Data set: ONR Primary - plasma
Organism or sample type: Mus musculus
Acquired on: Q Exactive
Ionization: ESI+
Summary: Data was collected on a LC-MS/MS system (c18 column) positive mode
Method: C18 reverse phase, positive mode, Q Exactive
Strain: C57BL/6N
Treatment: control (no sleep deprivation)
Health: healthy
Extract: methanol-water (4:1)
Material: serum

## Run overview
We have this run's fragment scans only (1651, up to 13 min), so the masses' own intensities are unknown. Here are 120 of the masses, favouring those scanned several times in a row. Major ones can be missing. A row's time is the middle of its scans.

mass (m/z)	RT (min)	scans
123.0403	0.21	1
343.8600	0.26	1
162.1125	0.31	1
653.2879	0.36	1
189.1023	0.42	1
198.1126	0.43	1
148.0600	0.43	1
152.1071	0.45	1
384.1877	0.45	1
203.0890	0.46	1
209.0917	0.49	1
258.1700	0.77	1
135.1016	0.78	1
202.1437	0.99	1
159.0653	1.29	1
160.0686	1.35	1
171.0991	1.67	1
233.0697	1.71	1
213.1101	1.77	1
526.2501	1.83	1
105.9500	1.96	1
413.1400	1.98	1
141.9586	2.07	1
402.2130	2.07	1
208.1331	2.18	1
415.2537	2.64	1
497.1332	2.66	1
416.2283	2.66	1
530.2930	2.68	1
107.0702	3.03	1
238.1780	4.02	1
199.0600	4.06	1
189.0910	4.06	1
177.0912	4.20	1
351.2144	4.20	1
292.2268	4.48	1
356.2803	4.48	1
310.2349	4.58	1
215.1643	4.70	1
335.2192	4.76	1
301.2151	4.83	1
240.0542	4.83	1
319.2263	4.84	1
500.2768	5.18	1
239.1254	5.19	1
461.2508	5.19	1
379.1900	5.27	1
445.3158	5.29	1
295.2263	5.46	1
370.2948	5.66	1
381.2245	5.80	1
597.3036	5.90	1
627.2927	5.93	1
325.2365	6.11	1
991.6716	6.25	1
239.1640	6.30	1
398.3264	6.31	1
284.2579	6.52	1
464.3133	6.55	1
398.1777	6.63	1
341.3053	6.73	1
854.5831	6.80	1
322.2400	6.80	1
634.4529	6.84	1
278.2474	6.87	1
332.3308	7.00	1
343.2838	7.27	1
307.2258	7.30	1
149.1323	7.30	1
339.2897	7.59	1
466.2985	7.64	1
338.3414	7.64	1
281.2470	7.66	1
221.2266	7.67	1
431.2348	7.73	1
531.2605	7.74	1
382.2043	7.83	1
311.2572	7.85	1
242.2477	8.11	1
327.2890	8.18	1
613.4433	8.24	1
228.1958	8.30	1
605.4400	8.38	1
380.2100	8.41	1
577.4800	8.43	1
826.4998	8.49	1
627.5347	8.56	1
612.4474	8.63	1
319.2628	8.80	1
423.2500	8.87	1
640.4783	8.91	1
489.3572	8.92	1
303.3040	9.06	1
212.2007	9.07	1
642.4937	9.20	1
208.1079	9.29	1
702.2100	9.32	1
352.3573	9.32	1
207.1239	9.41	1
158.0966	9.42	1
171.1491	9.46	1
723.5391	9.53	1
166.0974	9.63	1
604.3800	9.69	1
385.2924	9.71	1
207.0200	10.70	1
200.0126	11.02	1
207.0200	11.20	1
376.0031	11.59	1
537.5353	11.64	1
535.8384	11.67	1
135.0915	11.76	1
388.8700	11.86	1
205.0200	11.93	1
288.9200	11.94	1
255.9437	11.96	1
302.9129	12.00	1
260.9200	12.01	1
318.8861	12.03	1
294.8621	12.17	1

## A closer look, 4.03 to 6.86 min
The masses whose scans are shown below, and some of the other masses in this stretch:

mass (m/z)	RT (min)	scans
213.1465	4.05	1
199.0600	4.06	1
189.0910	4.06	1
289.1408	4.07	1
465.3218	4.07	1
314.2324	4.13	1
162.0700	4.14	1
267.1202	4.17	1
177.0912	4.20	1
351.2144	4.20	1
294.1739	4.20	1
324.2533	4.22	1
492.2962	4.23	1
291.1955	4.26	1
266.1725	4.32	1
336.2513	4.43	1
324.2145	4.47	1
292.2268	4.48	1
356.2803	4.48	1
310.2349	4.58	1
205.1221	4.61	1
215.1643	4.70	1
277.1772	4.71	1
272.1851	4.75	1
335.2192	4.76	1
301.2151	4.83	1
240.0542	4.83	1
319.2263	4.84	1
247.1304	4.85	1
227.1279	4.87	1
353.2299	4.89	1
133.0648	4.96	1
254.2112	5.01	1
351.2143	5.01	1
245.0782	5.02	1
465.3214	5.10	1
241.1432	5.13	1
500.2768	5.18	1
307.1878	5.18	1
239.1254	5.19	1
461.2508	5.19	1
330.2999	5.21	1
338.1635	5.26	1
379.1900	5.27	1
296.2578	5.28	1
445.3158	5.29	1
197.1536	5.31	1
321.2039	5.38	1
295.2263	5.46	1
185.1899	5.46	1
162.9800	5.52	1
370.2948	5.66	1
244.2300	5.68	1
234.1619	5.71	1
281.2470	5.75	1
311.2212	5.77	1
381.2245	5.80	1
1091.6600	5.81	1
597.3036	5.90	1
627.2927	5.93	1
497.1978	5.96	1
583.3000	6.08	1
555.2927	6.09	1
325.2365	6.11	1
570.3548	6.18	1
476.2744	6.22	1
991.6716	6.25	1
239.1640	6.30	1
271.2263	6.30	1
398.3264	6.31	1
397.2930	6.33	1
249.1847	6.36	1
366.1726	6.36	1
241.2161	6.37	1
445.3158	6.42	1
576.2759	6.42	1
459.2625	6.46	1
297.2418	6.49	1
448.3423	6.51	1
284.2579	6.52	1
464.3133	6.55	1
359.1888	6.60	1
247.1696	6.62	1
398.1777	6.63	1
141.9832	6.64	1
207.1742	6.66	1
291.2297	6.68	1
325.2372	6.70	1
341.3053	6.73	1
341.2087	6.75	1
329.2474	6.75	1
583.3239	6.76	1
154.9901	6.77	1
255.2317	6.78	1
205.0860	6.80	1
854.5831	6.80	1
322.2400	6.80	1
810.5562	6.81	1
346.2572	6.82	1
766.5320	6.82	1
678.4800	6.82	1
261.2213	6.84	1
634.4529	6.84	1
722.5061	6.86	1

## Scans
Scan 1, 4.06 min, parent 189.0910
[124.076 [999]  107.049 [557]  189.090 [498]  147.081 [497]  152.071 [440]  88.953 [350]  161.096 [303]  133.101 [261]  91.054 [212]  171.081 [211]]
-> Tentative composition C12H13O2+.

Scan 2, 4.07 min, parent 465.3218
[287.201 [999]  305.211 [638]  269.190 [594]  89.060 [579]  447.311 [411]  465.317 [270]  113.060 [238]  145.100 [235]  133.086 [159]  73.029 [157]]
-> Ion C27H45O6+, likely [M+H]+ of C27H44O6; structure open. Class: Steroids and steroid derivatives. A better scan would help confirm this.

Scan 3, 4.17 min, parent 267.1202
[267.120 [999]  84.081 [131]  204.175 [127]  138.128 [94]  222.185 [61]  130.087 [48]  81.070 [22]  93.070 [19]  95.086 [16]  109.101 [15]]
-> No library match. No confident formula. Low-mass fragments fit 130.087 C6H12NO2+, 95.086 C7H11+, 93.070 C7H9+, 84.081 C5H10N+, 81.070 C6H9+. Possible markers: 84.081 (lysine or pipecolate immonium).

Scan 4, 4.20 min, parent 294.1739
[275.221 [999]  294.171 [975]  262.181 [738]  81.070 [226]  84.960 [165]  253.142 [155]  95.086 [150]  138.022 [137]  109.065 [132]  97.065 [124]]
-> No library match. No confident formula. Low-mass fragments fit 95.086 C7H11+, 81.070 C6H9+.

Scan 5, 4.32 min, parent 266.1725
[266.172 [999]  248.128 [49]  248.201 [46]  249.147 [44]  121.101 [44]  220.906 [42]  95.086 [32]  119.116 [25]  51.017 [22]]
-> Tentative composition C13H25NNaO3+. This ion alone may not settle the call.

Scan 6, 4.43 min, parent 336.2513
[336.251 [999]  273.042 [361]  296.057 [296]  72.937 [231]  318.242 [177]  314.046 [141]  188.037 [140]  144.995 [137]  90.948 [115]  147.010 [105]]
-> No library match. No confident formula. Neutral losses: H2O to 318.242.

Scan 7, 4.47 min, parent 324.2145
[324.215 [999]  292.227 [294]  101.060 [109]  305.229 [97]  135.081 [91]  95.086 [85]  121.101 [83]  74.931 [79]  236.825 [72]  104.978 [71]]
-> Tentative composition C16H31NNaO4+. This ion alone may not settle the call.

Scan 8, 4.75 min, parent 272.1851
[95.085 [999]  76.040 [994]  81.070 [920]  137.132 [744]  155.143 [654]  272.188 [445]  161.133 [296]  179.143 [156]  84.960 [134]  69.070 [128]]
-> A weak lead: FA 12:1;O amide of glycine, C14H25NO4, [M+H]+.

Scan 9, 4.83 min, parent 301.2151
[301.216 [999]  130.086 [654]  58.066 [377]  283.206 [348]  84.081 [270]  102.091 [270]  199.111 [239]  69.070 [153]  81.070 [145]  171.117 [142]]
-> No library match. No confident formula. Neutral losses: H2O to 283.206. Low-mass fragments fit 171.117 C13H15+, 84.081 C5H10N+, 81.070 C6H9+, 69.070 C5H9+, 58.066 C3H8N+. Possible markers: 84.081 (lysine or pipecolate immonium).

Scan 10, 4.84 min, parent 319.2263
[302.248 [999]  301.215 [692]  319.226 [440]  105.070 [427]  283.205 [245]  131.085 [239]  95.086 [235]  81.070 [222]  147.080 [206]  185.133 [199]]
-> Composition C20H31O3+; not identified further.

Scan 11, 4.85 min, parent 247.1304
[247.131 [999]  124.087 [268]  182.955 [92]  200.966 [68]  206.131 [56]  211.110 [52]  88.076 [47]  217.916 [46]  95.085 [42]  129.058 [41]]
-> Composition C13H20NaO3+; not identified further. This ion alone may not settle the call.

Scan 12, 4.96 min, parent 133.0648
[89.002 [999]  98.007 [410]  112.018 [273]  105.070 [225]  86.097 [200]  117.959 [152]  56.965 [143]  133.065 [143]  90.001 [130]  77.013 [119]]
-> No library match. No confident formula. Neutral losses: CO to 105.070. Low-mass fragments fit 105.070 C8H9+, 86.097 C5H12N+. Possible markers: 86.097 (leucine or isoleucine immonium).

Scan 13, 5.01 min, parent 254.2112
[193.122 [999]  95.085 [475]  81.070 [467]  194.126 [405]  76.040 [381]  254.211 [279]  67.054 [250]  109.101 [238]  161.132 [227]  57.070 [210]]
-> Composition C15H28NO2+; not identified further.

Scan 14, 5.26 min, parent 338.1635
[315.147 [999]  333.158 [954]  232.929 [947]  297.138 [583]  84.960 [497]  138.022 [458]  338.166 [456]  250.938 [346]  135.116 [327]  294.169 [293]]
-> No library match. No confident formula. Low-mass fragments fit 135.116 C10H15+.

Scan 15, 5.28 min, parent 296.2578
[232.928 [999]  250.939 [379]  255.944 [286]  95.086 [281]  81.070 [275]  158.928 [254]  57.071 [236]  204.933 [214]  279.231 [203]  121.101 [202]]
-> Tentative composition C18H34NO2+. A better scan would help confirm this. Some main peaks are unassigned, so the spectrum may be mixed.

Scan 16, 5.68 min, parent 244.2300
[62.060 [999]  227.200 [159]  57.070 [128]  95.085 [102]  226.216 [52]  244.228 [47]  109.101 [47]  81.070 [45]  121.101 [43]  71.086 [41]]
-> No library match. No confident formula.

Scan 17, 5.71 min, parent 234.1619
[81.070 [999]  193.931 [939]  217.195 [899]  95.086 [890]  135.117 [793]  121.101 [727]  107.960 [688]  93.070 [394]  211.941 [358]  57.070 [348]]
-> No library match. No confident formula. Low-mass fragments fit 135.117 C10H15+, 121.101 C9H13+, 95.086 C7H11+, 93.070 C7H9+, 81.070 C6H9+.

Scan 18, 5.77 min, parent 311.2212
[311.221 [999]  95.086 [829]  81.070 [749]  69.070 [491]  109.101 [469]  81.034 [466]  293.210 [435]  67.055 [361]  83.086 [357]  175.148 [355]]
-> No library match. No confident formula. Neutral losses: H2O to 293.210. Low-mass fragments fit 109.101 C8H13+, 95.086 C7H11+, 81.070 C6H9+, 81.034 C5H5O+, 69.070 C5H9+.

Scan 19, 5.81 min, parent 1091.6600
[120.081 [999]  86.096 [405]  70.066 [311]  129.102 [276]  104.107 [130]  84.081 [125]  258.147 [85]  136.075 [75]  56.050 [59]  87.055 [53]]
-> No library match. No confident formula. Low-mass fragments fit 129.102 C6H13N2O+, 120.081 C8H10N+, 104.107 C5H14NO+, 86.096 C5H12N+, 70.066 C4H8N+. Possible markers: 120.081 (phenylalanine immonium), 86.096 (leucine or isoleucine immonium), 70.066 (proline immonium).

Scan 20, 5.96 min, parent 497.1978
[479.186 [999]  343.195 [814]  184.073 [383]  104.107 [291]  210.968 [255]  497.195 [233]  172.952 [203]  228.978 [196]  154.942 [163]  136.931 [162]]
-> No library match. No confident formula. Neutral losses: H2O to 479.186. Low-mass fragments fit 104.107 C5H14NO+. Possible markers: 104.107 (choline).

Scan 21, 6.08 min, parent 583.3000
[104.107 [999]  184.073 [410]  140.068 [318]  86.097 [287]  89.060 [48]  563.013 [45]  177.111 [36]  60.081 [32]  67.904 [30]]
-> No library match. No confident formula. Low-mass fragments fit 104.107 C5H14NO+, 86.097 C5H12N+. Possible markers: 104.107 (choline).

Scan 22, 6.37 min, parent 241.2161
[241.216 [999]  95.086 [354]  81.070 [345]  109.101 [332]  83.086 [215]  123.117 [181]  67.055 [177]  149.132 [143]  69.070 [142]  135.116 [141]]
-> Ion C15H29O2+, likely [M+H]+ of C15H28O2; structure open.

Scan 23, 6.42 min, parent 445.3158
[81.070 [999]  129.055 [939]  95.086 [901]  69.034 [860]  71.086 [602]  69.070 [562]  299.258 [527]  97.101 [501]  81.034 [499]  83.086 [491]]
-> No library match. No confident formula. Neutral losses: C6H10O4 to 299.258. Low-mass fragments fit 129.055 C6H9O3+, 95.086 C7H11+, 81.070 C6H9+, 71.086 C5H11+, 69.034 C4H5O+.

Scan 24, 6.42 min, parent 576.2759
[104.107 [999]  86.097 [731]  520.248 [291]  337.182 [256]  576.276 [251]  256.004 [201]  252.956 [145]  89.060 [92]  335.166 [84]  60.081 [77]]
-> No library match. No confident formula. Low-mass fragments fit 104.107 C5H14NO+, 89.060 C4H9O2+, 86.097 C5H12N+, 60.081 C3H10N+. Possible markers: 104.107 (choline), 86.097 (leucine or isoleucine immonium).

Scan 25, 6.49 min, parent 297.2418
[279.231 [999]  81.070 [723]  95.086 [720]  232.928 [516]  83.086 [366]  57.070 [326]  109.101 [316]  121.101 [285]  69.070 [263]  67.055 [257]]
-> A weak lead: FA 18:2;O, C18H32O3, [M+H]+.

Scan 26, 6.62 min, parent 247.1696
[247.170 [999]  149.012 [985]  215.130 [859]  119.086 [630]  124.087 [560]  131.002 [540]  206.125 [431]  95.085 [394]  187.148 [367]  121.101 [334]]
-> Tentative composition C16H23O2+.

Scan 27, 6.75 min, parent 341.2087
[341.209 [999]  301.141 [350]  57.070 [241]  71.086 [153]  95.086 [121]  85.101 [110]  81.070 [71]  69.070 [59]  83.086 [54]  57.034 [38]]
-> Tentative composition C20H30NaO3+. This spectrum alone may not be enough to confirm it.

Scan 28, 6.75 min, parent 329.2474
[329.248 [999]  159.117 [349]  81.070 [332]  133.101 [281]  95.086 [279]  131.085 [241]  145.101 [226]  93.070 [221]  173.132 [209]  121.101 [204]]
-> Probably FA 22:5;O, C22H34O3, as [M+H-H2O]+.

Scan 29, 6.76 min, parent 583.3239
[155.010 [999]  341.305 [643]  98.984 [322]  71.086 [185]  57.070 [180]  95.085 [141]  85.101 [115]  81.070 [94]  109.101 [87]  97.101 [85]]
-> Probably LPI 18:0, C27H53O12P, as [M+H-H2O]+.

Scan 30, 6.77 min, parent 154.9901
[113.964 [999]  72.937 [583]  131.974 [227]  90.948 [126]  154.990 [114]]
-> Reads as inorganic or metal-containing ion.

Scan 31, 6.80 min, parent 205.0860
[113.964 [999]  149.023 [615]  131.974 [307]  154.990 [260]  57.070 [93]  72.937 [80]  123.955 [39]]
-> Composition C12H13O3+; not identified further. Some main peaks are unassigned, so the spectrum may be mixed.

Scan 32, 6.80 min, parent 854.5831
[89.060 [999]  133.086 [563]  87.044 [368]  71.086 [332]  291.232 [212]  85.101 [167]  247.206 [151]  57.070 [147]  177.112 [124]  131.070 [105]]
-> Tentatively CCCCCCCCCc1ccc(OCCOCCOCCOCCOCCOCCOCCOCCOCCOCCOCCOCCOCCOCCO)cc1 or a related isomer (C43H80O15, [M+NH4]+).
Possible structures for C43H80O15 [M+NH4]+ (probability): 0.33 CCCCCCCCCc1ccc(OCCOCCOCCOCCOCCOCCOCCOCCOCCOCCOCCOCCOCCOCCO)cc1; 0.06 CCC(C)CCC(CC)c1ccc(OCCOCCOCCOCCOCCOCCOCCOCCOCCOCCOCCOCCOCCOCCO)cc1; 0.04 CCCCCCC(C)(C)c1ccc(OCCOCCOCCOCCOCCOCCOCCOCCOCCOCCOCCOCCOCCOCCO)cc1; 0.57 not listed

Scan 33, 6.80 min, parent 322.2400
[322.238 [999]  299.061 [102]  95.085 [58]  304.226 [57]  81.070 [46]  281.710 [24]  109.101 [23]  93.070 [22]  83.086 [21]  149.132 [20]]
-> Tentative composition C19H32NO3+.

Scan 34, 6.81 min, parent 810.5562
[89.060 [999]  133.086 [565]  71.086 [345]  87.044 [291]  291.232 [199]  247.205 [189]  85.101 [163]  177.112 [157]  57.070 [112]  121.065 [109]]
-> Tentatively CCCCCCCCCc1ccc(OCCOCCOCCOCCOCCOCCOCCOCCOCCOCCOCCOCCOCCO)cc1 or a related isomer (C41H76O14, [M+NH4]+).
Possible structures for C41H76O14 [M+NH4]+ (probability): 0.23 CCCCCCCCCc1ccc(OCCOCCOCCOCCOCCOCCOCCOCCOCCOCCOCCOCCOCCO)cc1; 0.05 CCCCCCC(C)(C)c1ccc(OCCOCCOCCOCCOCCOCCOCCOCCOCCOCCOCCOCCOCCO)cc1; 0.05 CCC(C)CCC(CC)c1ccc(OCCOCCOCCOCCOCCOCCOCCOCCOCCOCCOCCOCCOCCO)cc1; 0.03 CCCCCC(C)(CC)c1ccc(OCCOCCOCCOCCOCCOCCOCCOCCOCCOCCOCCOCCOCCO)cc1; 0.64 not listed

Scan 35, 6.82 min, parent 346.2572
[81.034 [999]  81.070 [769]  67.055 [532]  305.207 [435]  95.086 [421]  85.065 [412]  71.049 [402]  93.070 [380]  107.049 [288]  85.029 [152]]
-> Ion C18H36NO5+, likely [M+NH4]+ of C18H32O5; structure open.

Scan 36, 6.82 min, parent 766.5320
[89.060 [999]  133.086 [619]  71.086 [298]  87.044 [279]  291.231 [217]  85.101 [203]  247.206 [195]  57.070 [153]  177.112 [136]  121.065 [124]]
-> Tentatively CCCCCCCCCc1ccc(OCCOCCOCCOCCOCCOCCOCCOCCOCCOCCOCCOCCO)cc1 or a related isomer (C39H72O13, [M+NH4]+).
Possible structures for C39H72O13 [M+NH4]+ (probability): 0.34 CCCCCCCCCc1ccc(OCCOCCOCCOCCOCCOCCOCCOCCOCCOCCOCCOCCO)cc1; 0.10 CCCCCCC(C)(C)c1ccc(OCCOCCOCCOCCOCCOCCOCCOCCOCCOCCOCCOCCO)cc1; 0.06 CCC(C)CCC(CC)c1ccc(OCCOCCOCCOCCOCCOCCOCCOCCOCCOCCOCCOCCO)cc1; 0.03 CCCCC(CCCC)c1ccc(OCCOCCOCCOCCOCCOCCOCCOCCOCCOCCOCCOCCO)cc1; 0.47 not listed

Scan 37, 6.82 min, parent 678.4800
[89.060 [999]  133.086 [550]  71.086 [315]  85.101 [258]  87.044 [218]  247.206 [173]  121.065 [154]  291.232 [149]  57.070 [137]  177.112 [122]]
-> Ion C35H68NO11+, likely [M+NH4]+ of C35H64O11; structure open. Class: Phenol ethers.
Possible structures for C35H64O11 [M+NH4]+ (probability): 0.29 CCCCCCCCCc1ccc(OCCOCCOCCOCCOCCOCCOCCOCCOCCOCCO)cc1; 0.14 CCCCCCC(C)(C)c1ccc(OCCOCCOCCOCCOCCOCCOCCOCCOCCOCCO)cc1; 0.06 CC(C)C(C)CC(C)(C)c1ccc(OCCOCCOCCOCCOCCOCCOCCOCCOCCOCCO)cc1; 0.03 CC(C)CCCCCCc1ccc(OCCOCCOCCOCCOCCOCCOCCOCCOCCOCCO)cc1; 0.48 not listed

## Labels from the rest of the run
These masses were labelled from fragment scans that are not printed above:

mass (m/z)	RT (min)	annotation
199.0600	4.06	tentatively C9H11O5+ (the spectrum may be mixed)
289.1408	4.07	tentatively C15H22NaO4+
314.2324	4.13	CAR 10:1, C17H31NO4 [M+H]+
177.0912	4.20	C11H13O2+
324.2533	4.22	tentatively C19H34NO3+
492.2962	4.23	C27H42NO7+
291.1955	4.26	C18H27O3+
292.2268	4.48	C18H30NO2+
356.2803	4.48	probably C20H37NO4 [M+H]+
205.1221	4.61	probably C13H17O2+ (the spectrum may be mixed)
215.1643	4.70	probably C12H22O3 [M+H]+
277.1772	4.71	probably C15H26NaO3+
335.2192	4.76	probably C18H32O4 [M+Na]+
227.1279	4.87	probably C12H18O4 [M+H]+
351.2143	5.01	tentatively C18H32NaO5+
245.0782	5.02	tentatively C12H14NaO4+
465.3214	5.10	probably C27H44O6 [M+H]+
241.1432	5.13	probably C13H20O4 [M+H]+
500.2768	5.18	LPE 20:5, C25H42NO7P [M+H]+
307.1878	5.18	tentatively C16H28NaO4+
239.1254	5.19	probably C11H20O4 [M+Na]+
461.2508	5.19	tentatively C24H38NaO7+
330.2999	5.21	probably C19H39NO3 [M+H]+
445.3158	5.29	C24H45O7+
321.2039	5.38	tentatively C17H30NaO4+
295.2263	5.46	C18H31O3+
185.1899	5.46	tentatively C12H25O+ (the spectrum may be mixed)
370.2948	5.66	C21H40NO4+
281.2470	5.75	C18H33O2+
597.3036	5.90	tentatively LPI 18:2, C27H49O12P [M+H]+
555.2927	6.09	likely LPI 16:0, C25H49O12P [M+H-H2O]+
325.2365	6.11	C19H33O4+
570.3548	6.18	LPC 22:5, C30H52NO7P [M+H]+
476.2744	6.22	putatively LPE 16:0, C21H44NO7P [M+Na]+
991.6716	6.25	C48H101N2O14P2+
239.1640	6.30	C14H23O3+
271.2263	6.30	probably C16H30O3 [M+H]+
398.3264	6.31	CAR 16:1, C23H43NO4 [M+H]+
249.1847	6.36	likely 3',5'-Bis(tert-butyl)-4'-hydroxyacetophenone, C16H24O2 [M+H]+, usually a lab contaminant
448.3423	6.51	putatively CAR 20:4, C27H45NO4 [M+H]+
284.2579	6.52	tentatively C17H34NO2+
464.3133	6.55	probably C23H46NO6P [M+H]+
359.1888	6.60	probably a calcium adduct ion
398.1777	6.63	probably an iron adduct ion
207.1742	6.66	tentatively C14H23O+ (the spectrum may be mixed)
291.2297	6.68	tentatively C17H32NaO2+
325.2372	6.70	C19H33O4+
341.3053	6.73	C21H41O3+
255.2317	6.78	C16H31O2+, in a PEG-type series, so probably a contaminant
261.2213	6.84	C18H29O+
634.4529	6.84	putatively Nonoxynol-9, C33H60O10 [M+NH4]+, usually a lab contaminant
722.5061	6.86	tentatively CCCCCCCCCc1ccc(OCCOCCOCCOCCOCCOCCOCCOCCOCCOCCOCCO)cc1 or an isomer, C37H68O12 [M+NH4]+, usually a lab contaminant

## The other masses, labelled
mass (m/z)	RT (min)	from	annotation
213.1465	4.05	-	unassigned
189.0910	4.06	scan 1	tentatively C12H13O2+
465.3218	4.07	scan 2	probably C27H44O6 [M+H]+
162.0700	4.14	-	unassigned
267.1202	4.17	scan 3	unassigned
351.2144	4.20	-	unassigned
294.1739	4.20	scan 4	unassigned
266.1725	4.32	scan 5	tentatively C13H25NNaO3+
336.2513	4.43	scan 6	unassigned
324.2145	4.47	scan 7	tentatively C16H31NNaO4+
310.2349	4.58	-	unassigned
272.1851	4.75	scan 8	tentatively FA 12:1;O amide of glycine, C14H25NO4 [M+H]+
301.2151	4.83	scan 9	unassigned
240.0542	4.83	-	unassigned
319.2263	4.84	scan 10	C20H31O3+
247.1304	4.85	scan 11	probably C13H20NaO3+
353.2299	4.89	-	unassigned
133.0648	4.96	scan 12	unassigned
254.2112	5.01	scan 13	C15H28NO2+
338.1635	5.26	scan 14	unassigned
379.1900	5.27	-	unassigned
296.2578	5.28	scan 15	tentatively C18H34NO2+ (the spectrum may be mixed)
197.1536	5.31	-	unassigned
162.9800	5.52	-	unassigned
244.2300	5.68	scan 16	unassigned
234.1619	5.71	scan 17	unassigned
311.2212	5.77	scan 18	unassigned
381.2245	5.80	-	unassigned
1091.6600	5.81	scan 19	unassigned
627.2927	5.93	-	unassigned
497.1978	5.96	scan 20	unassigned
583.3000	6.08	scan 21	unassigned
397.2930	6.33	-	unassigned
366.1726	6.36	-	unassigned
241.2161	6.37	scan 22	probably C15H28O2 [M+H]+
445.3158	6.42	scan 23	unassigned
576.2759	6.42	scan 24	unassigned
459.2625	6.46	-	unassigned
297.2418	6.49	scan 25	tentatively FA 18:2;O, C18H32O3 [M+H]+
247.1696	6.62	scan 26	tentatively C16H23O2+
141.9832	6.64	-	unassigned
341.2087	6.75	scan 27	tentatively C20H30NaO3+
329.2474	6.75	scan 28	likely FA 22:5;O, C22H34O3 [M+H-H2O]+
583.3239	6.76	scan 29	likely LPI 18:0, C27H53O12P [M+H-H2O]+
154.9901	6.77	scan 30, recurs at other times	probably an inorganic or metal-containing ion (perhaps background, or a peak's tail)
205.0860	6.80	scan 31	probably C12H13O3+ (the spectrum may be mixed)
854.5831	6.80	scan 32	tentatively CCCCCCCCCc1ccc(OCCOCCOCCOCCOCCOCCOCCOCCOCCOCCOCCOCCOCCOCCO)cc1 or an isomer, C43H80O15 [M+NH4]+, usually a lab contaminant
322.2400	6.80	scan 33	tentatively C19H32NO3+
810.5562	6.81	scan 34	tentatively CCCCCCCCCc1ccc(OCCOCCOCCOCCOCCOCCOCCOCCOCCOCCOCCOCCOCCO)cc1 or an isomer, C41H76O14 [M+NH4]+, usually a lab contaminant
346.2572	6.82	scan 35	probably C18H32O5 [M+NH4]+
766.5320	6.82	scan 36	tentatively CCCCCCCCCc1ccc(OCCOCCOCCOCCOCCOCCOCCOCCOCCOCCOCCOCCO)cc1 or an isomer, C39H72O13 [M+NH4]+, usually a lab contaminant
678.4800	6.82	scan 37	probably C35H64O11 [M+NH4]+, in a PEG-type series, so probably a contaminant